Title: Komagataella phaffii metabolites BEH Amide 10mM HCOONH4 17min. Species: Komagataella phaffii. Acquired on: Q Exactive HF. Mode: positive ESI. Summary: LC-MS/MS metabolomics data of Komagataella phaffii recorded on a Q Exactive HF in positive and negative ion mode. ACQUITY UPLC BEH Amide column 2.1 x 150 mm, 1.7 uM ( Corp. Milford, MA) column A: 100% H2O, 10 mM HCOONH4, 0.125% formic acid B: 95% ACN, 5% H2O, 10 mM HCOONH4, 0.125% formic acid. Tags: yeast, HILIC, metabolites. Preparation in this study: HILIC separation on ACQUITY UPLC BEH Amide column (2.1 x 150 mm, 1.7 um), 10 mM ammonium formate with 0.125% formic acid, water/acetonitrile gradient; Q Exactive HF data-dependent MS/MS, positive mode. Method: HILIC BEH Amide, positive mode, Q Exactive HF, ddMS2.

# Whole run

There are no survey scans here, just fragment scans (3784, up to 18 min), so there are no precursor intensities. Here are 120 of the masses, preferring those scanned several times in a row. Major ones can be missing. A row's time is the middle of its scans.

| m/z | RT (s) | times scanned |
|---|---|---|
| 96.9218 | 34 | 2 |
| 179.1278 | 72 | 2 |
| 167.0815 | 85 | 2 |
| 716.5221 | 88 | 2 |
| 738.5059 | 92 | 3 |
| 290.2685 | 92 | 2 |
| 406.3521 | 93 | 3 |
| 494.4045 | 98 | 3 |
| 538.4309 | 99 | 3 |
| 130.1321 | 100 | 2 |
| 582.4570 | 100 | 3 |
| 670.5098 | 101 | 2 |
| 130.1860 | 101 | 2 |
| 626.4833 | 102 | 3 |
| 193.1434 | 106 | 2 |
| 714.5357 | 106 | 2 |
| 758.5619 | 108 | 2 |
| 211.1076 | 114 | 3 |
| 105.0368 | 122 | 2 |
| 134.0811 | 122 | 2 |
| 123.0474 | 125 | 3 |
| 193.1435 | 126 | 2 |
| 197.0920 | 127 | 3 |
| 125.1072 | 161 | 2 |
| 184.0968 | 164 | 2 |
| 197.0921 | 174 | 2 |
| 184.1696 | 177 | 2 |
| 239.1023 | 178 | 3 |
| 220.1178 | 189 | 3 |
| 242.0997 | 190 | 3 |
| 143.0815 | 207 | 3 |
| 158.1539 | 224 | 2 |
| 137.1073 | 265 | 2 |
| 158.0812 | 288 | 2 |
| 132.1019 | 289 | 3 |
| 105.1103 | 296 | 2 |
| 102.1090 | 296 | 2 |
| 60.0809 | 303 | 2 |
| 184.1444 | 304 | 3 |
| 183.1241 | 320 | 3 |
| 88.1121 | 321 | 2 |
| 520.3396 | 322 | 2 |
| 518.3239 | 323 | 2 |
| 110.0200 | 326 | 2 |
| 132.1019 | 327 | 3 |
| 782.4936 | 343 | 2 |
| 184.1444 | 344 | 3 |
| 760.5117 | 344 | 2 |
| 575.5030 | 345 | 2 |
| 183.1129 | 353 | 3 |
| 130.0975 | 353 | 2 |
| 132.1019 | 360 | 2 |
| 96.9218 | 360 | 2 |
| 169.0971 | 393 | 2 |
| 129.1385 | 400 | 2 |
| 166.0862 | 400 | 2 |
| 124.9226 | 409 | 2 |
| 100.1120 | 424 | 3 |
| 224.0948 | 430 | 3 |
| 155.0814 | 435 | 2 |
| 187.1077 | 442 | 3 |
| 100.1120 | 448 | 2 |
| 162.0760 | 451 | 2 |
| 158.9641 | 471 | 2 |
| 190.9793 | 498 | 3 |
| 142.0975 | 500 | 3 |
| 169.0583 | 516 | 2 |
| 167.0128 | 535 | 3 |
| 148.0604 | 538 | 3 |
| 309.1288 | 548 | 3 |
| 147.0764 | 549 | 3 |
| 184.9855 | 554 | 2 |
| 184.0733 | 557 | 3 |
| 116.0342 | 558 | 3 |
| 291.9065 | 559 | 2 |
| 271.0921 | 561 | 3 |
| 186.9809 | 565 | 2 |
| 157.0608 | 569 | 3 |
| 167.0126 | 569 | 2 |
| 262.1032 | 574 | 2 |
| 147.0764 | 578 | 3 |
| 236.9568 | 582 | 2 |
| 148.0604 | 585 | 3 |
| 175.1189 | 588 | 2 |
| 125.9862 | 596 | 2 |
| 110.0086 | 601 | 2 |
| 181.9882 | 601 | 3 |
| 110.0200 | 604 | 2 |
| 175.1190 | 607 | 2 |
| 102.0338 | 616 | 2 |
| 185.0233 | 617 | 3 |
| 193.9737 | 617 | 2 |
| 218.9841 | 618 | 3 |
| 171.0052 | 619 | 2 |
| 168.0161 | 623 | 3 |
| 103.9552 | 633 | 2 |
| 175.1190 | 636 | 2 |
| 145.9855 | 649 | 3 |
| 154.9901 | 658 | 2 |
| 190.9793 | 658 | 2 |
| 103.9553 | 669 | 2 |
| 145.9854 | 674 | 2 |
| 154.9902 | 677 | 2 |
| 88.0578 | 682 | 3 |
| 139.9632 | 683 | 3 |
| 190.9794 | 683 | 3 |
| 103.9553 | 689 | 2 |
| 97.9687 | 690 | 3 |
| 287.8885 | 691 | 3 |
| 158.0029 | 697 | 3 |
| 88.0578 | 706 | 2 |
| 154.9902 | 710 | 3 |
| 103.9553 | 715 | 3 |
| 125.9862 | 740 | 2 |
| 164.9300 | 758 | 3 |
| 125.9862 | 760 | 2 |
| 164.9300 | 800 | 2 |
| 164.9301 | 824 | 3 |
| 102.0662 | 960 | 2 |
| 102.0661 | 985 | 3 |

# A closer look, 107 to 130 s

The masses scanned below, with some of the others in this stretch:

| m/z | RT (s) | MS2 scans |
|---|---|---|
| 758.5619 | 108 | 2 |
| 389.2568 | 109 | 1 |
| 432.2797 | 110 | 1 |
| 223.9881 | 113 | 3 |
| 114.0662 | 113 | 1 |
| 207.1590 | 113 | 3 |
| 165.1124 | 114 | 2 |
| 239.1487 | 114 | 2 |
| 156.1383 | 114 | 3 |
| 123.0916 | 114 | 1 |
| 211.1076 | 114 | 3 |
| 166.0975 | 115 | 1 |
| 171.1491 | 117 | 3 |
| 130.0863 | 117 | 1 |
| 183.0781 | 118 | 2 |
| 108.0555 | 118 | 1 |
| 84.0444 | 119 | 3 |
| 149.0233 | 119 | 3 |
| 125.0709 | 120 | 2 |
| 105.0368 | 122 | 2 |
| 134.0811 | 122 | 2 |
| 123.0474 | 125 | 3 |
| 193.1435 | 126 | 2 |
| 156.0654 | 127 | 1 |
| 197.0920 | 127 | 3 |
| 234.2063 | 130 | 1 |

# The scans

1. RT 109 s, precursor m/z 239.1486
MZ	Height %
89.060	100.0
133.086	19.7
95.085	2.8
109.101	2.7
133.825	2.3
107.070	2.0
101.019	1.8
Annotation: Likely pentaethylene glycol, OCCOCCOCCOCCOCCO or a close isomer (C10H22O6, [M+H]+).
Annotated peaks: 133.086: C6H13O3+ | 89.060: C4H9O2+
Ranked candidates for C10H22O6 [M+H]+: pentaethylene glycol, OCCOCCOCCOCCOCCO, p=44% | other, p=56%

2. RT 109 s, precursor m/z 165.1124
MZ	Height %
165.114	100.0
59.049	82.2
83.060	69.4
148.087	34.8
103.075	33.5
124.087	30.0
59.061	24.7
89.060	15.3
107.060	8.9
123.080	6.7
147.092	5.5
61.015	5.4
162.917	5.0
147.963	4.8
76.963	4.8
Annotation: Ion formula C7H17O4+; adduct and structure open.

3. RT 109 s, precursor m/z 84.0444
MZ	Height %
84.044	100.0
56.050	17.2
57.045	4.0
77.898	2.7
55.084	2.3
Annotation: Likely formula C4H5NO ([M+H]+, ion C4H6NO+).
Annotated peaks: 84.044: C4H6NO+ (precursor) | 56.050: C3H6N+

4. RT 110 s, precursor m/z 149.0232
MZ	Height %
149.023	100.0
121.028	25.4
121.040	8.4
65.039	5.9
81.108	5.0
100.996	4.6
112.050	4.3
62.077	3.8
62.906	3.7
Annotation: Ion formula C8H5O3+; adduct and structure open.
Annotated peaks: 149.023: C8H5O3+ (precursor) | 121.028: C7H5O2+ | 65.039: C5H5+

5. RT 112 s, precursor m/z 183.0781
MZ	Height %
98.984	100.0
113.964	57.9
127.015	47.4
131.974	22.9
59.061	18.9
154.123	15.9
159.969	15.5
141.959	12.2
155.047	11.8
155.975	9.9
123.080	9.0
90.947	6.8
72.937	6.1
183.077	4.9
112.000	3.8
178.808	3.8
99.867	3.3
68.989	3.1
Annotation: Tentatively Triethyl phosphate, CCOP(=O)(OCC)OCC (C6H15O4P, [M+H]+). This spectrum alone may not be enough to confirm it.
Annotated peaks: 183.077: C6H16O4P+ (precursor) | 155.047: C4H12O4P+ | 127.015: C2H8O4P+ | 98.984: H4O4P+
Ranked candidates for C6H15O4P [M+H]+: Triethyl phosphate, CCOP(=O)(OCC)OCC, p=68% | other, p=32%

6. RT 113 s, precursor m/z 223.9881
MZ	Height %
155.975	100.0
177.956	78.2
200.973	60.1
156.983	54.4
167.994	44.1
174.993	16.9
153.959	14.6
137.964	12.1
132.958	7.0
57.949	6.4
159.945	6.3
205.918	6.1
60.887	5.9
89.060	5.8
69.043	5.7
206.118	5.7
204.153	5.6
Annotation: Likely inorganic or metal-containing ion.

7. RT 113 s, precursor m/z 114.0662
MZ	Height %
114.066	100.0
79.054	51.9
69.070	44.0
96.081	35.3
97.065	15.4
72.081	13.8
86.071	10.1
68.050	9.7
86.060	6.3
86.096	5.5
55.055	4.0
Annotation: Best ion formula, uncertain: C4H8N3O+. This spectrum alone may not be enough to confirm it.

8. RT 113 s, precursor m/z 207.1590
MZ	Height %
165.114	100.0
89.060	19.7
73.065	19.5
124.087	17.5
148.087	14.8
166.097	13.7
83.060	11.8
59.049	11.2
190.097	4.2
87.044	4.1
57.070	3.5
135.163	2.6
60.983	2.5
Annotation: Likely formula C10H22O4 ([M+H]+, ion C10H23O4+).

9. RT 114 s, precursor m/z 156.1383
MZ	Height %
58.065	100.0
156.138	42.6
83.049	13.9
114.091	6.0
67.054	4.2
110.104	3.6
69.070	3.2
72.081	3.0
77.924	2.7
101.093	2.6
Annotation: Tentatively Triacetonamine, CC1(C)CC(=O)CC(C)(C)N1 or a related isomer (C9H17NO, [M+H]+). Class: Piperidines.
Annotated peaks: 156.138: C9H18NO+ (precursor) | 114.091: C6H12NO+ | 83.049: C5H7O+ | 67.054: C5H7+ | 58.065: C3H8N+
Ranked candidates for C9H17NO [M+H]+: Triacetonamine, CC1(C)CC(=O)CC(C)(C)N1, p=42% | other, p=58%

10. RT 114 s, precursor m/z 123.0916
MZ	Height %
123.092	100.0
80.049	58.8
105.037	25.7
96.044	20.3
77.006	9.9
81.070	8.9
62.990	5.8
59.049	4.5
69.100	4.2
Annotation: Likely formula C7H10N2 ([M+H]+, ion C7H11N2+).
Annotated peaks: 123.092: C7H11N2+ (precursor) | 81.070: C6H9+ | 80.049: C5H6N+
Ranked candidates for C7H10N2 [M+H]+: N-methyl-N-(3-pyridylmethyl)amine, CNCc1cccnc1, p=9% | N,N-dimethylpyridin-2-amine, CN(C)c1ccccn1, p=6% | other, p=85%

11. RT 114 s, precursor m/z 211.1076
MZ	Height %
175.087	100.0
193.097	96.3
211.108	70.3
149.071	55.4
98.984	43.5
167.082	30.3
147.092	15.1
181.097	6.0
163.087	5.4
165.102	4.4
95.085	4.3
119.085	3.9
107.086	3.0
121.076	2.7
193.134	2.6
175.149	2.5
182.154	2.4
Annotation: Likely formula C10H14N2O3 ([M+H]+, ion C10H15N2O3+).
Annotated peaks: 211.108: C10H15N2O3+ (precursor) | 193.097: C10H13N2O2+ | 181.097: C9H13N2O2+ | 175.087: C10H11N2O+ | 167.082: C8H11N2O2+ | 165.102: C9H13N2O+ | 163.087: C9H11N2O+ | 149.071: C8H9N2O+ | 147.092: C9H11N2+ | 95.085: C7H11+

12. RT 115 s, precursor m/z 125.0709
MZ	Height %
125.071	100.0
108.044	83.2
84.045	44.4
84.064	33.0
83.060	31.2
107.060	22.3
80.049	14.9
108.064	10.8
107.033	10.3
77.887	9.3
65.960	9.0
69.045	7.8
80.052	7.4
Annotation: Ion formula C6H9N2O+; adduct and structure open.
Annotated peaks: 125.071: C6H9N2O+ (precursor) | 108.044: C6H6NO+ | 107.060: C6H7N2+ | 84.045: C4H6NO+ | 83.060: C4H7N2+ | 80.049: C5H6N+ | 69.045: C3H5N2+

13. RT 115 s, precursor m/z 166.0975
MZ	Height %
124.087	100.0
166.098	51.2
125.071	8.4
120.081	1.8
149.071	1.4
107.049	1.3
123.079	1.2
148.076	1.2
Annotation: Likely formula C8H11N3O ([M+H]+, ion C8H12N3O+).
Annotated peaks: 166.098: C8H12N3O+ (precursor) | 125.071: C6H9N2O+ | 124.087: C6H10N3+

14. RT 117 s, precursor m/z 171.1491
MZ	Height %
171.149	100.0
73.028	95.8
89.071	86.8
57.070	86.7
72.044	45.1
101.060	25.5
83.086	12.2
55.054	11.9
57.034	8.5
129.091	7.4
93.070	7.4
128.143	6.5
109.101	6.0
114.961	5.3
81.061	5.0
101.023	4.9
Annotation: Likely formula C9H18N2O ([M+H]+, ion C9H19N2O+).
Annotated peaks: 171.149: C9H19N2O+ (precursor) | 128.143: C8H18N+ | 109.101: C8H13+ | 93.070: C7H9+ | 89.071: C3H9N2O+ | 83.086: C6H11+ | 72.044: C3H6NO+ | 57.070: C4H9+ | 57.034: C3H5O+ | 55.054: C4H7+
Ranked candidates for C9H18N2O [M+H]+: 3-Cyclohexyl-1,1-dimethylurea, CN(C)C(=O)NC1CCCCC1, p=14% | other, p=86%

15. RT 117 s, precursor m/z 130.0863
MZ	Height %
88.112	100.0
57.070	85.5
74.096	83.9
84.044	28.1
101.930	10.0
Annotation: Likely formula C6H11NO2 ([M+H]+, ion C6H12NO2+).
Annotated peaks: 84.044: C4H6NO+ | 74.096: C4H12N+ | 57.070: C4H9+

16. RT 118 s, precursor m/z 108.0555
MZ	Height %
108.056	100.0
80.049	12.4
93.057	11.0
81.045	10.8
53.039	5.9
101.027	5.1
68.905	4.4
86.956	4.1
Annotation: Best ion formula, uncertain: C5H6N3+. This spectrum alone may not be enough to confirm it.

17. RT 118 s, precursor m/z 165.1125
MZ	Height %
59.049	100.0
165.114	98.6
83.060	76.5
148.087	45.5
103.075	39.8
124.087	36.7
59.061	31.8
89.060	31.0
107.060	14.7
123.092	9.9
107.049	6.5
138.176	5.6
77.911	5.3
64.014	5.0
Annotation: Ion formula C7H17O4+; adduct and structure open.

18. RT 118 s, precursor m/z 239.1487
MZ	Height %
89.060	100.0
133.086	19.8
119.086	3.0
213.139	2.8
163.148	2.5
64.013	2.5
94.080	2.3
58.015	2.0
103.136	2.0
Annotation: Likely pentaethylene glycol, OCCOCCOCCOCCOCCO or a close isomer (C10H22O6, [M+H]+).
Annotated peaks: 133.086: C6H13O3+ | 89.060: C4H9O2+
Ranked candidates for C10H22O6 [M+H]+: pentaethylene glycol, OCCOCCOCCOCCOCCO, p=44% | other, p=56%

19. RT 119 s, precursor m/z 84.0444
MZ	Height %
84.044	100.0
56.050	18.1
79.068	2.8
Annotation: Likely formula C4H5NO ([M+H]+, ion C4H6NO+). A better scan would help confirm this.
Annotated peaks: 84.044: C4H6NO+ (precursor) | 56.050: C3H6N+

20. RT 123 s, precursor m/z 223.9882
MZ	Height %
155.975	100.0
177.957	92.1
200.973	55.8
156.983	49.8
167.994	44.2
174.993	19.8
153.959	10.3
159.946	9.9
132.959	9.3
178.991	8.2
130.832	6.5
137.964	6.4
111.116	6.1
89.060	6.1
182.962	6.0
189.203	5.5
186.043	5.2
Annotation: Likely inorganic or metal-containing ion.

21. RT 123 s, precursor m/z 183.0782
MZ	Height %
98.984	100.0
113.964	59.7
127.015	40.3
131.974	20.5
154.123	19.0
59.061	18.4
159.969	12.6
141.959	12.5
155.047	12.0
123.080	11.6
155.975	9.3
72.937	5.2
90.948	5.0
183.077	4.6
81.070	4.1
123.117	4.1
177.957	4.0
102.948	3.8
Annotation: Best ion formula, uncertain: C6H16O4P+. This spectrum alone may not be enough to confirm it. Some main peaks are unassigned, so the spectrum may be mixed.

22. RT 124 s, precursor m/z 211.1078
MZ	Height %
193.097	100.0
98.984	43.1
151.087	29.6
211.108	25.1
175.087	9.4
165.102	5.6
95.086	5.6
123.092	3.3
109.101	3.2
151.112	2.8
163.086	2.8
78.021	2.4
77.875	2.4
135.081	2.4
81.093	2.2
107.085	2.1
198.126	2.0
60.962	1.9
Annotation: Likely formula C10H14N2O3 ([M+H]+, ion C10H15N2O3+).
Annotated peaks: 211.108: C10H15N2O3+ (precursor) | 193.097: C10H13N2O2+ | 175.087: C10H11N2O+ | 165.102: C9H13N2O+ | 151.087: C8H11N2O+ | 95.086: C7H11+

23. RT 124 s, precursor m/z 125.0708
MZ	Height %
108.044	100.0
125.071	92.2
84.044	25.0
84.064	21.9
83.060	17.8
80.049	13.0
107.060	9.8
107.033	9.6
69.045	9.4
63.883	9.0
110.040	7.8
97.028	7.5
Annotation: Ion formula C6H9N2O+; adduct and structure open.
Annotated peaks: 125.071: C6H9N2O+ (precursor) | 108.044: C6H6NO+ | 107.060: C6H7N2+ | 84.044: C4H6NO+ | 83.060: C4H7N2+ | 80.049: C5H6N+ | 69.045: C3H5N2+

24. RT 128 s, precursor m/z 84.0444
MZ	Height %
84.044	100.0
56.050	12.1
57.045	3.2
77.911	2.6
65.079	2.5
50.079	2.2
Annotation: Likely formula C4H5NO ([M+H]+, ion C4H6NO+).
Annotated peaks: 84.044: C4H6NO+ (precursor) | 56.050: C3H6N+

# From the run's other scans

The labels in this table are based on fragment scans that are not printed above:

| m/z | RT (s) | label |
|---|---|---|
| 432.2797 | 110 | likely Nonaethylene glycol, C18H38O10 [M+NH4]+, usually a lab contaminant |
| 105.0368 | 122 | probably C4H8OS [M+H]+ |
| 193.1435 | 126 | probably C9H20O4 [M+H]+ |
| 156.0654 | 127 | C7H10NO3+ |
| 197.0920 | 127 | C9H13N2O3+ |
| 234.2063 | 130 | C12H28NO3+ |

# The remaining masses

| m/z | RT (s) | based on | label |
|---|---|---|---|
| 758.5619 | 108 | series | probably an ethoxylated polymer, in a series 44.026 Da apart in neutral mass |
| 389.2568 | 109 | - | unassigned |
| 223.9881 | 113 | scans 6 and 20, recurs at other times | probably an inorganic or metal-containing ion (perhaps background, or a peak's tail) |
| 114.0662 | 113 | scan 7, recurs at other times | tentatively C4H8N3O+ (perhaps background, or a peak's tail) |
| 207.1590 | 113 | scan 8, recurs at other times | probably C10H22O4 [M+H]+ (perhaps background, or a peak's tail) |
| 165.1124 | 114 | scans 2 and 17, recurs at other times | probably C7H17O4+ (perhaps background, or a peak's tail) |
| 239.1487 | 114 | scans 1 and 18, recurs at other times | likely pentaethylene glycol or an isomer, C10H22O6 [M+H]+, usually a lab contaminant (perhaps background, or a peak's tail) |
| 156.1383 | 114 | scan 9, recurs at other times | tentatively Triacetonamine or an isomer, C9H17NO [M+H]+, usually a lab contaminant (perhaps background, or a peak's tail) |
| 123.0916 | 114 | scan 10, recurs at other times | probably C7H10N2 [M+H]+ (perhaps background, or a peak's tail) |
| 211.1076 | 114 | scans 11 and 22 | probably C10H14N2O3 [M+H]+ |
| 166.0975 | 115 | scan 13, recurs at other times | probably C8H11N3O [M+H]+ (perhaps background, or a peak's tail) |
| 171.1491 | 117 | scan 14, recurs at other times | probably C9H18N2O [M+H]+ (perhaps background, or a peak's tail) |
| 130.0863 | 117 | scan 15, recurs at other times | probably C6H11NO2 [M+H]+ (perhaps background, or a peak's tail) |
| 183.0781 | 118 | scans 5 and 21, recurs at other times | tentatively Triethyl phosphate, C6H15O4P [M+H]+, usually a lab contaminant (perhaps background, or a peak's tail) |
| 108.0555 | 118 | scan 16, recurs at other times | tentatively C5H6N3+ (perhaps background, or a peak's tail) |
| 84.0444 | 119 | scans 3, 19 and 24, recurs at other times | probably C4H5NO [M+H]+ (perhaps background, or a peak's tail) |
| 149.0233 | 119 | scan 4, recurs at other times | C8H5O3+ (perhaps background, or a peak's tail) |
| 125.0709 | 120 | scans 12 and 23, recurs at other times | C6H9N2O+ (perhaps background, or a peak's tail) |
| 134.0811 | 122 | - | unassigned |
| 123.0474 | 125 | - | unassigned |